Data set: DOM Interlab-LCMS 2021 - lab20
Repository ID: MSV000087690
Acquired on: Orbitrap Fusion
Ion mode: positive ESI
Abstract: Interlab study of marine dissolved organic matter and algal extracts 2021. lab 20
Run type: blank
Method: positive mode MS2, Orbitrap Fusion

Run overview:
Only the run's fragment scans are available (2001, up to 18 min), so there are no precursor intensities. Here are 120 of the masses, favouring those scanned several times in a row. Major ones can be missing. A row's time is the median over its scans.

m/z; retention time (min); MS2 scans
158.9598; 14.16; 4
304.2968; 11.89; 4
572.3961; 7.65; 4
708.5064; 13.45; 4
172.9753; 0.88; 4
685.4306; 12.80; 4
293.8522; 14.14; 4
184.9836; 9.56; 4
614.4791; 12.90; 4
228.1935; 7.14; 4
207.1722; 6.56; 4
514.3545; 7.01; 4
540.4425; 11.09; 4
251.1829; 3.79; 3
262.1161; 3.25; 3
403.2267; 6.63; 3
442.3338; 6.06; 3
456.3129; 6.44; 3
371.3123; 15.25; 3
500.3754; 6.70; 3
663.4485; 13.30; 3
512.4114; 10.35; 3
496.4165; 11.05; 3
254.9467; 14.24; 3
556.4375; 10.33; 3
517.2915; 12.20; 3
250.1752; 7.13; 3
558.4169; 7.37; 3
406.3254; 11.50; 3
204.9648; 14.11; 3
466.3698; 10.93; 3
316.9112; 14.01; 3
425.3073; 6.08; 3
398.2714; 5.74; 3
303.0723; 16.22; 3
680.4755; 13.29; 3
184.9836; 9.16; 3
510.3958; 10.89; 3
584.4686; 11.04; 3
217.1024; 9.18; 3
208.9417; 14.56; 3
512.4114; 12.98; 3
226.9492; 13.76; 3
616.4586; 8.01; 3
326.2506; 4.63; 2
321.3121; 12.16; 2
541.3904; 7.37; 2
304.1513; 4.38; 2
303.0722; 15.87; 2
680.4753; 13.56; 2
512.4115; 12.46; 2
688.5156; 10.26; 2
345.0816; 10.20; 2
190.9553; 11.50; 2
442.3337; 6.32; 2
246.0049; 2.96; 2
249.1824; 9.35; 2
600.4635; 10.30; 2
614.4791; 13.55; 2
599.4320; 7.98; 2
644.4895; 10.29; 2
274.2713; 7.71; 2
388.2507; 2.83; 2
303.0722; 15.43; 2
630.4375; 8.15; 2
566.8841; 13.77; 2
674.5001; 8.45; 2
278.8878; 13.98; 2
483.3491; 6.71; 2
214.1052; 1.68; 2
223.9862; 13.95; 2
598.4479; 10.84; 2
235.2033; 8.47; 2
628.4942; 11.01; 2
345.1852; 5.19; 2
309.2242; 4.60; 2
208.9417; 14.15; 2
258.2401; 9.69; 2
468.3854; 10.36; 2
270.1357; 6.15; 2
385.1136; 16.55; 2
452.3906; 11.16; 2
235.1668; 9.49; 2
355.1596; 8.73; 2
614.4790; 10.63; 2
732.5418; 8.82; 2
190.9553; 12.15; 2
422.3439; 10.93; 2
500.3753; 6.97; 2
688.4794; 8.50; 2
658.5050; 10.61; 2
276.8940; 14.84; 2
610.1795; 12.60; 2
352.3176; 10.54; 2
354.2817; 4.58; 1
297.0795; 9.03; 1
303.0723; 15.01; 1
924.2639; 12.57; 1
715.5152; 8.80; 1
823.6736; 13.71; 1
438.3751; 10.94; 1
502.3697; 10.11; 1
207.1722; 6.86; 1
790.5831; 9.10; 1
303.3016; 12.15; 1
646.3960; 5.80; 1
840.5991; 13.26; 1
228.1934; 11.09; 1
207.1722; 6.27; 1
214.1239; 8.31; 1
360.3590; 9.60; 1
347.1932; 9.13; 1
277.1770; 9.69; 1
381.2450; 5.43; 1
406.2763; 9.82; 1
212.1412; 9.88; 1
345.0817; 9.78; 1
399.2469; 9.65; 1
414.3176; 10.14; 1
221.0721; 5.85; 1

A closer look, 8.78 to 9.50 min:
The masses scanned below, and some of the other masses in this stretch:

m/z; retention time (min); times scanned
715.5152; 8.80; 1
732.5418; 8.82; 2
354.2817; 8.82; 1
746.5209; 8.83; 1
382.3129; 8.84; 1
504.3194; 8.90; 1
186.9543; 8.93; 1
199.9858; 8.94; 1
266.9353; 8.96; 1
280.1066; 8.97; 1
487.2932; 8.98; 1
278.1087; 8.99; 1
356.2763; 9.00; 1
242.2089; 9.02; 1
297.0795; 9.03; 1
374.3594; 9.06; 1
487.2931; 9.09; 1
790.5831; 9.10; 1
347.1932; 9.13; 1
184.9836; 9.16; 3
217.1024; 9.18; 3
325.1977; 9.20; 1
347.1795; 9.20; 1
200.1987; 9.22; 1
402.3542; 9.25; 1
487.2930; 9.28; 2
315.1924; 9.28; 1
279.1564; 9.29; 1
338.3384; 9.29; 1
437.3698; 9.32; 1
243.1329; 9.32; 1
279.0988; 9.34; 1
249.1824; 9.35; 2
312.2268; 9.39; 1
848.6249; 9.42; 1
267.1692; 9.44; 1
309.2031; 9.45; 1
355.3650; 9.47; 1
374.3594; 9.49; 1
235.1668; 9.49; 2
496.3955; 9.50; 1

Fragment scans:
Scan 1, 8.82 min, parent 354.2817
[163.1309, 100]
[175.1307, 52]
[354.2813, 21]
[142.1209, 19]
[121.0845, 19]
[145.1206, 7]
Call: Small ions: 163.1309 C8H19O3+, 145.1206 C8H17O2+, 142.1209 C8H16NO+, 121.0845 C5H13O3+. No formula scored well. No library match.

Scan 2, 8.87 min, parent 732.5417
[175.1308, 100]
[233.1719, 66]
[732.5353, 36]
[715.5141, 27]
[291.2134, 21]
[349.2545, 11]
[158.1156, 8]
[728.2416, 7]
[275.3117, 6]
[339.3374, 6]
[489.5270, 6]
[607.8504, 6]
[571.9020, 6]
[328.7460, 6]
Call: Mass differences fit NH3 to 715.5141. Small ions: 158.1156 C8H16NO2+. No formula scored well. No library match.

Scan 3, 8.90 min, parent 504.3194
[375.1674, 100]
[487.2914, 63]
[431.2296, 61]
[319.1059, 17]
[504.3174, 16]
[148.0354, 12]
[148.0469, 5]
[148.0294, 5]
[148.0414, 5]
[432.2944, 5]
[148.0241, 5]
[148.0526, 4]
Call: [M+NH4]+ of C29H43O4P; best candidate, uncertain: CC(C)(C)c1cc2c(c(C(C)(C)C)c1)OP(=O)(O)Oc1c(cc(C(C)(C)C)cc1C(C)(C)C)C2. Confidence 0.60.
Ranked candidates for C29H43O4P [M+NH4]+:
CC(C)(C)c1cc2c(c(C(C)(C)C)c1)OP(=O)(O)Oc1c(cc(C(C)(C)C)cc1C(C)(C)C)C2, p=60%
other, p=40%
Fragment ions:
319.1059 C17H20O4P+
375.1674 C21H28O4P+
431.2296 C25H36O4P+ loss of C4H11N
487.2914 C29H44O4P+ loss of NH3
504.3174 C29H47NO4P+ (precursor)

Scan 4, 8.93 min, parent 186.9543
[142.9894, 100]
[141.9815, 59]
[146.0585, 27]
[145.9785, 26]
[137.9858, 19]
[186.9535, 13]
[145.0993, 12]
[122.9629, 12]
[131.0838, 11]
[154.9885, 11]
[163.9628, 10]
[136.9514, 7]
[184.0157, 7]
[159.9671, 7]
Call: Reads as inorganic or metal-containing ion. Confidence 0.80.

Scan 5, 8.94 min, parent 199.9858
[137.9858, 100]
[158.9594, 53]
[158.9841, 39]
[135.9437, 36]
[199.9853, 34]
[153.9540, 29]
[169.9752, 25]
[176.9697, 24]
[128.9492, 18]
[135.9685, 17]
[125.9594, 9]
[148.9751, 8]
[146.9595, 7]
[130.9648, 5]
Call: Reads as inorganic or metal-containing ion. Confidence 0.80.

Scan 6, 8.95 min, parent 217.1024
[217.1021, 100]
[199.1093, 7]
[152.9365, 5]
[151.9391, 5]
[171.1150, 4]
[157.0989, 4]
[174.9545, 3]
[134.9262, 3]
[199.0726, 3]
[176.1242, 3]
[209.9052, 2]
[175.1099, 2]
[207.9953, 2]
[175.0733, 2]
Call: Small ions: 171.1150 C13H15+, 157.0989 C12H13+. No formula scored well. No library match.

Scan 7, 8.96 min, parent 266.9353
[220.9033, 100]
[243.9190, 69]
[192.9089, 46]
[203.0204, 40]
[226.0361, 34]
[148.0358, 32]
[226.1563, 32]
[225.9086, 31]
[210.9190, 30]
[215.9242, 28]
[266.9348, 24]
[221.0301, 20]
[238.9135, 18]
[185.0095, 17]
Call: No formula scored well. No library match.

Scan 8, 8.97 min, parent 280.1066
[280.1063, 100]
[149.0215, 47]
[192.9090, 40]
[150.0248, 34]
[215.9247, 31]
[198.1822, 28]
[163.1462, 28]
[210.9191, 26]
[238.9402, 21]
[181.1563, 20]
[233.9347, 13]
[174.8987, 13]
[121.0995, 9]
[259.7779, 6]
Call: Small ions: 163.1462 C12H19+, 121.0995 C9H13+. No formula scored well. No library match.

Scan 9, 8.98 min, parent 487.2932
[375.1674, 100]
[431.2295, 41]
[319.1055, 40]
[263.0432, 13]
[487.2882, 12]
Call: [M+H]+ of C29H43O4P; best candidate, uncertain: CC(C)(C)c1cc2c(c(C(C)(C)C)c1)OP(=O)(O)Oc1c(cc(C(C)(C)C)cc1C(C)(C)C)C2. Confidence 0.54. Likely class: Organic phosphoric acids and derivatives.
Ranked candidates for C29H43O4P [M+H]+:
CC(C)(C)c1cc2c(c(C(C)(C)C)c1)OP(=O)(O)Oc1c(cc(C(C)(C)C)cc1C(C)(C)C)C2, p=54%
CC(C)(C)c1ccc2c(C(C)(C)C)c1Cc1c(C(C)(C)C)ccc(c1C(C)(C)C)OP(=O)(O)O2, p=4%
COP1(=O)Oc2c(cc(C(C)(C)C)cc2C(C)(C)C)-c2cc(C(C)(C)C)cc(C(C)(C)C)c2O1, p=4%
CC(C)(C)c1cc2c(c(C(C)(C)C)c1)Cc1c(cc(C(C)(C)C)cc1C(C)(C)C)OP(=O)(O)O2, p=4%
other, p=34%
Fragment ions:
263.0432 C13H12O4P+
319.1055 C17H20O4P+
375.1674 C21H28O4P+
431.2295 C25H36O4P+ loss of C4H8
487.2882 C29H44O4P+ (precursor)

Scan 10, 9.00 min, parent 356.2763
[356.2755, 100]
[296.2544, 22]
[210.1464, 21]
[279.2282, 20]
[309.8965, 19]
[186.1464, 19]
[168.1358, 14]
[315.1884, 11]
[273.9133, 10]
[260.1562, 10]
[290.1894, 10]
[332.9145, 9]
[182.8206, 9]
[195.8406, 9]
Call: Ion formula probably C20H38NO4+. Confidence 0.81.
Fragment ions:
168.1358 C10H18NO+
186.1464 C10H20NO2+
210.1464 C12H20NO2+
279.2282 C18H31O2+ loss of C2H7NO2
296.2544 C18H34NO2+ loss of C2H4O2
356.2755 C20H38NO4+ (precursor)

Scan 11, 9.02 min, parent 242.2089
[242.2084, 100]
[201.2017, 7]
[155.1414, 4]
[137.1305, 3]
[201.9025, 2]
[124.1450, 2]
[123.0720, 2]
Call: Ion formula probably C14H28NO2+.

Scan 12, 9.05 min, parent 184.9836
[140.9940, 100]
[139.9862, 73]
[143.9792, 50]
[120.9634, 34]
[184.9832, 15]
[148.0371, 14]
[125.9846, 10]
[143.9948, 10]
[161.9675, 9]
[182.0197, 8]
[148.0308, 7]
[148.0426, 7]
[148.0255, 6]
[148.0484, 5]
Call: Mass differences fit CO2 to 140.9940. No formula scored well. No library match.

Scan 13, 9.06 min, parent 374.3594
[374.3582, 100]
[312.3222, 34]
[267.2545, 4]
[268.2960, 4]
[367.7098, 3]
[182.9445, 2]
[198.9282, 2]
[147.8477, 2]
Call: Ion formula probably C22H48NO3+. Confidence 0.87.
Fragment ions:
268.2960 C18H38N+
312.3222 C20H42NO+ loss of C2H6O2
374.3582 C22H48NO3+ (precursor)

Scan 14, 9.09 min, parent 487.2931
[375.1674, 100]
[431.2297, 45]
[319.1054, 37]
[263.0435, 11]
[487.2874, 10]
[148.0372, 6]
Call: [M+H]+ of C29H43O4P; best candidate, uncertain: CC(C)(C)c1cc2c(c(C(C)(C)C)c1)OP(=O)(O)Oc1c(cc(C(C)(C)C)cc1C(C)(C)C)C2. Confidence 0.53. Likely class: Organic phosphoric acids and derivatives.
Ranked candidates for C29H43O4P [M+H]+:
CC(C)(C)c1cc2c(c(C(C)(C)C)c1)OP(=O)(O)Oc1c(cc(C(C)(C)C)cc1C(C)(C)C)C2, p=53%
CC(C)(C)c1ccc2c(C(C)(C)C)c1Cc1c(C(C)(C)C)ccc(c1C(C)(C)C)OP(=O)(O)O2, p=4%
COP1(=O)Oc2c(cc(C(C)(C)C)cc2C(C)(C)C)-c2cc(C(C)(C)C)cc(C(C)(C)C)c2O1, p=4%
CC(C)(C)c1cc2c(c(C(C)(C)C)c1)Cc1c(cc(C(C)(C)C)cc1C(C)(C)C)OP(=O)(O)O2, p=4%
other, p=35%
Fragment ions:
263.0435 C13H12O4P+
319.1054 C17H20O4P+
375.1674 C21H28O4P+
431.2297 C25H36O4P+ loss of C4H8
487.2874 C29H44O4P+ (precursor)

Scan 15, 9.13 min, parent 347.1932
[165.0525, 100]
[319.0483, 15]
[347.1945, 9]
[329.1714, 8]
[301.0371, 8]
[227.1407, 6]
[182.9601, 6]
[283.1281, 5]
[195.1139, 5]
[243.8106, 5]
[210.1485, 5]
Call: C19H27N2O4+; most likely C19H26N2O4 as [M+H]+. No structure assigned. Confidence 0.73.
Fragment ions:
165.0525 C9H9O3+
195.1139 C15H15+
227.1407 C16H19O+
347.1945 C19H27N2O4+ (precursor)

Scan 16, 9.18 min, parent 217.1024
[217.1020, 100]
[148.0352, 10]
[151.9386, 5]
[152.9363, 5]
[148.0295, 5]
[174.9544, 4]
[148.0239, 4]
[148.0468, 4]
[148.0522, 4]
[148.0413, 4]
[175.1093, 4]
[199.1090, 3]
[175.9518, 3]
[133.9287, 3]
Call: No formula scored well. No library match.

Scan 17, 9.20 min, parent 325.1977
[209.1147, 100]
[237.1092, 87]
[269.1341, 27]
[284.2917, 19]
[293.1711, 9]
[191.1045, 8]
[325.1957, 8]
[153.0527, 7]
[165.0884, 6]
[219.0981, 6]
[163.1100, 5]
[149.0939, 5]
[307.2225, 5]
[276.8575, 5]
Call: C18H29O5+; most likely C18H28O5 as [M+H]+. No structure assigned. Confidence 0.80.
Fragment ions:
149.0939 C10H13O+
153.0527 C8H9O3+
163.1100 C11H15O+
165.0884 C10H13O2+
191.1045 C12H15O2+
209.1147 C12H17O3+
237.1092 C13H17O4+ loss of C5H12O
293.1711 C17H25O4+ loss of CH4O
325.1957 C18H29O5+ (precursor)

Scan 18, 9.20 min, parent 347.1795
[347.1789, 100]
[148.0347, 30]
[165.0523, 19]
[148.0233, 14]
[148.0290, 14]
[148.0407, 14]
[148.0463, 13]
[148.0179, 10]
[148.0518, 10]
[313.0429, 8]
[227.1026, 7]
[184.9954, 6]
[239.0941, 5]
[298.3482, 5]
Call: Comes out with scan 17, and together they fit one molecule, C18H28O5, as [M+H]+ there and [M+Na]+ here. The ion is then C18H28NaO5+.

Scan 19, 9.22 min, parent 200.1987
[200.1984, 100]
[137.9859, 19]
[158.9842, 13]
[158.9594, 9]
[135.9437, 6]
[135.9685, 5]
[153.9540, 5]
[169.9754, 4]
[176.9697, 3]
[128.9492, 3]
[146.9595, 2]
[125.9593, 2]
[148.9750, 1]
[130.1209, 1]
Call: Ion formula probably C12H26NO+. This spectrum alone may not be enough to confirm it.

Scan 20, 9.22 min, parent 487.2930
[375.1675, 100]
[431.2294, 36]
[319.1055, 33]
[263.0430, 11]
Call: [M+H]+ of C29H43O4P; best candidate, uncertain: CC(C)(C)c1cc2c(c(C(C)(C)C)c1)OP(=O)(O)Oc1c(cc(C(C)(C)C)cc1C(C)(C)C)C2. Confidence 0.54. Likely class: Organic phosphoric acids and derivatives.
Ranked candidates for C29H43O4P [M+H]+:
CC(C)(C)c1cc2c(c(C(C)(C)C)c1)OP(=O)(O)Oc1c(cc(C(C)(C)C)cc1C(C)(C)C)C2, p=54%
CC(C)(C)c1ccc2c(C(C)(C)C)c1Cc1c(C(C)(C)C)ccc(c1C(C)(C)C)OP(=O)(O)O2, p=4%
COP1(=O)Oc2c(cc(C(C)(C)C)cc2C(C)(C)C)-c2cc(C(C)(C)C)cc(C(C)(C)C)c2O1, p=4%
CC(C)(C)c1cc2c(c(C(C)(C)C)c1)Cc1c(cc(C(C)(C)C)cc1C(C)(C)C)OP(=O)(O)O2, p=4%
other, p=34%
Fragment ions:
263.0430 C13H12O4P+
319.1055 C17H20O4P+
375.1675 C21H28O4P+
431.2294 C25H36O4P+ loss of C4H8

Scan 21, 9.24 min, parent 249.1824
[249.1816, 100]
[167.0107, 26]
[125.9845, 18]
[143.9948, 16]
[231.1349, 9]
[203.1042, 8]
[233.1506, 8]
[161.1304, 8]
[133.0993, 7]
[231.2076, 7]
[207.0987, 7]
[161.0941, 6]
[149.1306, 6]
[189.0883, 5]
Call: Ion formula probably C16H25O2+.

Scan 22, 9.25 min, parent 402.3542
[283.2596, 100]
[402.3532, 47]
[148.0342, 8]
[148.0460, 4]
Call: Ion formula probably C23H48NO4+. Confidence 0.61.
Fragment ions:
283.2596 C18H35O2+
402.3532 C23H48NO4+ (precursor)

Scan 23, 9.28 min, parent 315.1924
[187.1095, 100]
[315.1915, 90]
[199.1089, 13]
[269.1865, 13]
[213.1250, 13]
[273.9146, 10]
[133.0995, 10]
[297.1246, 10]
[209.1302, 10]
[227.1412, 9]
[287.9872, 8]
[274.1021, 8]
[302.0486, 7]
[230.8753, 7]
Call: [M+H]+ of C20H26O3; best candidate, uncertain: CC(C)c1ccc2c(c1)C(=O)CC1C(C)(C(=O)O)CCCC21C. Confidence 0.52.
Ranked candidates for C20H26O3 [M+H]+:
CC(C)c1ccc2c(c1)C(=O)CC1C(C)(C(=O)O)CCCC21C, p=52%
12-Oxograndiflorenic acid, C=C1CC23CCC4C(C)(C(=O)O)CCCC4(C)C2=CC(=O)C1C3, p=4%
other, p=44%
Fragment ions:
133.0995 C10H13+
187.1095 C13H15O+
199.1089 C14H15O+
209.1302 C16H17+
213.1250 C15H17O+
227.1412 C16H19O+ loss of C4H8O2
269.1865 C19H25O+ loss of CH2O2
315.1915 C20H27O3+ (precursor)

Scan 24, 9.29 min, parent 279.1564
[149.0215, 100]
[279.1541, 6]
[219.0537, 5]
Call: C16H23O4+; most likely C16H22O4 as [M+H]+. No structure assigned. Confidence 0.95. Likely class: Benzene and substituted derivatives.
Fragment ions:
149.0215 C8H5O3+
279.1541 C16H23O4+ (precursor)

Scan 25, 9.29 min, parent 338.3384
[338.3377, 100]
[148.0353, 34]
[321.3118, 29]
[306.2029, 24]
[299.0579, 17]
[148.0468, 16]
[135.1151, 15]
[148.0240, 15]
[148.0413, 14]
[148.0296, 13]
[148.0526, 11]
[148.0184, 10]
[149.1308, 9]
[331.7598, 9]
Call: Ion formula probably C22H44NO+.

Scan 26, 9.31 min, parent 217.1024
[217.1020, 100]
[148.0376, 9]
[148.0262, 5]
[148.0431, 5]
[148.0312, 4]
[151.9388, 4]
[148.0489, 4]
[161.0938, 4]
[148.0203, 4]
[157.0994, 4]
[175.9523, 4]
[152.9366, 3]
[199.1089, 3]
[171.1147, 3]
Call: Small ions: 171.1147 C13H15+, 157.0994 C12H13+. No formula scored well. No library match.

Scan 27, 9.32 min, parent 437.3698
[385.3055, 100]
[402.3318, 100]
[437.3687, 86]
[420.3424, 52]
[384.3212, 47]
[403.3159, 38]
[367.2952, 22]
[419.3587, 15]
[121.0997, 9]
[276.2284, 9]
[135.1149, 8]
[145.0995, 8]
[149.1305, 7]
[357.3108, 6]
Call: Mass differences fit NH3 to 420.3424, H2O to 419.3587, H2O + NH3 to 402.3318. Ranked ion formulas (unconfirmed): C26H49N2O3+ 0.95. Top candidate: [M+H]+ of C26H48N2O3. If C26H49N2O3+: peaks explained: 420.3424 C26H46NO3+, 419.3587 C26H47N2O2+, 402.3318 C26H44NO2+, 384.3212 C26H42NO+, 357.3108 C25H41O+, 276.2284 C18H30NO+, 149.1305 C11H17+, 145.0995 C11H13+, 135.1149 C10H15+, 121.0997 C9H13+. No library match.

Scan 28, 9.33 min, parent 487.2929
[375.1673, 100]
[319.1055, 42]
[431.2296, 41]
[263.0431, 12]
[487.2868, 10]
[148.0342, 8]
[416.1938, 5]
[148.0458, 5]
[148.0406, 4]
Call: [M+H]+ of C29H43O4P; best candidate, uncertain: CC(C)(C)c1cc2c(c(C(C)(C)C)c1)OP(=O)(O)Oc1c(cc(C(C)(C)C)cc1C(C)(C)C)C2. Confidence 0.52. Likely class: Organic phosphoric acids and derivatives.
Ranked candidates for C29H43O4P [M+H]+:
CC(C)(C)c1cc2c(c(C(C)(C)C)c1)OP(=O)(O)Oc1c(cc(C(C)(C)C)cc1C(C)(C)C)C2, p=52%
CC(C)(C)c1ccc2c(C(C)(C)C)c1Cc1c(C(C)(C)C)ccc(c1C(C)(C)C)OP(=O)(O)O2, p=4%
COP1(=O)Oc2c(cc(C(C)(C)C)cc2C(C)(C)C)-c2cc(C(C)(C)C)cc(C(C)(C)C)c2O1, p=4%
CC(C)(C)c1cc2c(c(C(C)(C)C)c1)Cc1c(cc(C(C)(C)C)cc1C(C)(C)C)OP(=O)(O)O2, p=4%
other, p=36%
Fragment ions:
263.0431 C13H12O4P+
319.1055 C17H20O4P+
375.1673 C21H28O4P+
431.2296 C25H36O4P+ loss of C4H8
487.2868 C29H44O4P+ (precursor)

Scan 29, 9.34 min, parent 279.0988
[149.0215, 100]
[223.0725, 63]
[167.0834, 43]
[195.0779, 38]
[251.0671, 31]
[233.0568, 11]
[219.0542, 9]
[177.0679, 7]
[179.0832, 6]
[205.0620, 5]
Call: The ion is C18H15O3+. Confidence 0.99.
Fragment ions:
149.0215 C8H5O3+
167.0834 C13H11+
177.0679 C14H9+
179.0832 C14H11+
195.0779 C14H11O+ loss of C4H4O2
205.0620 C15H9O+ loss of C3H6O2
223.0725 C15H11O2+ loss of C3H4O
233.0568 C16H9O2+ loss of C2H6O
251.0671 C16H11O3+ loss of C2H4

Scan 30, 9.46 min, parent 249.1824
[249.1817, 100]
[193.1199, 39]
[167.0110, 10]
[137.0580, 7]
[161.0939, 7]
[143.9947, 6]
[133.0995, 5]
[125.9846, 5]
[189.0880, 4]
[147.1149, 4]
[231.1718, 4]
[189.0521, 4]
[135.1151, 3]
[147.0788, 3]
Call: C16H25O2+; most likely C16H24O2 as [M+H]+. No structure assigned. Confidence 0.77.
Fragment ions:
133.0995 C10H13+
135.1151 C10H15+
137.0580 C8H9O2+
147.0788 C10H11O+
147.1149 C11H15+
161.0939 C11H13O+ loss of C5H12O
193.1199 C12H17O2+ loss of C4H8
231.1718 C16H23O+ loss of H2O
249.1817 C16H25O2+ (precursor)

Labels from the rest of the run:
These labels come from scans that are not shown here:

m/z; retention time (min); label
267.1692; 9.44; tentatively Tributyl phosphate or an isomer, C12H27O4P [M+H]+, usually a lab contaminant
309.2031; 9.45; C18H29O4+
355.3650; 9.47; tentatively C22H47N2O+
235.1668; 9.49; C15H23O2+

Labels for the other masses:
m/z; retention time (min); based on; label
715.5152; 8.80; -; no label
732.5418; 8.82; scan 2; no label
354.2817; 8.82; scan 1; no label
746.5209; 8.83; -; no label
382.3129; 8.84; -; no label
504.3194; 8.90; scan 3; tentatively CC(C)(C)c1cc2c(c(C(C)(C)C)c1)OP(=O)(O)Oc1c(cc(C(C)(C)C)cc1C(C)(C)C)C2, C29H43O4P [M+NH4]+, usually a lab contaminant
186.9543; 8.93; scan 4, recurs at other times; probably an inorganic or metal-containing ion (perhaps background, or a peak's tail)
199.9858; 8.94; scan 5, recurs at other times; probably an inorganic or metal-containing ion (perhaps background, or a peak's tail)
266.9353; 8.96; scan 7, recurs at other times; no label (perhaps background, or a peak's tail)
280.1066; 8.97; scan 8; no label
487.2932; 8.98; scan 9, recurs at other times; tentatively CC(C)(C)c1cc2c(c(C(C)(C)C)c1)OP(=O)(O)Oc1c(cc(C(C)(C)C)cc1C(C)(C)C)C2, C29H43O4P [M+H]+, usually a lab contaminant (perhaps background, or a peak's tail)
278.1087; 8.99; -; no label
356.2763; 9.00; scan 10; tentatively C20H38NO4+
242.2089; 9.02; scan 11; tentatively C14H28NO2+
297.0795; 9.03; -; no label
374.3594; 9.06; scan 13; tentatively C22H48NO3+
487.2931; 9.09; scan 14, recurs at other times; tentatively CC(C)(C)c1cc2c(c(C(C)(C)C)c1)OP(=O)(O)Oc1c(cc(C(C)(C)C)cc1C(C)(C)C)C2, C29H43O4P [M+H]+, usually a lab contaminant (perhaps background, or a peak's tail)
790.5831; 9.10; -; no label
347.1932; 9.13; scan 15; probably C19H26N2O4 [M+H]+
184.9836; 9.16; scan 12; no label
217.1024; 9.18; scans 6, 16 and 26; no label
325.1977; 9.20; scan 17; probably C18H28O5 [M+H]+
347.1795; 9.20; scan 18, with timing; probably [M+Na]+ of the molecule that gives 325.1977 (C18H28O5)
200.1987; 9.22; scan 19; tentatively C12H26NO+
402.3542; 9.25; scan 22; tentatively C23H48NO4+
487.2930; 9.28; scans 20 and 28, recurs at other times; tentatively CC(C)(C)c1cc2c(c(C(C)(C)C)c1)OP(=O)(O)Oc1c(cc(C(C)(C)C)cc1C(C)(C)C)C2, C29H43O4P [M+H]+, usually a lab contaminant (perhaps background, or a peak's tail)
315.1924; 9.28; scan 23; tentatively CC(C)c1ccc2c(c1)C(=O)CC1C(C)(C(=O)O)CCCC21C, C20H26O3 [M+H]+
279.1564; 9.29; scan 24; probably C16H22O4 [M+H]+
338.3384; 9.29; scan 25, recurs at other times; tentatively C22H44NO+ (perhaps background, or a peak's tail)
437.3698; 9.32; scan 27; no label
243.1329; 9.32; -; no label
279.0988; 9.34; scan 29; C18H15O3+
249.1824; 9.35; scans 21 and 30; probably C16H24O2 [M+H]+
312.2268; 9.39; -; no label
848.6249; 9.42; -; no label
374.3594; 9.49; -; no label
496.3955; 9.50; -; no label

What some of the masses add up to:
- At 9.20 min, 2 masses probably come from one molecule, C18H28O5: 325.1977 [M+H]+ and 347.1795 [M+Na]+.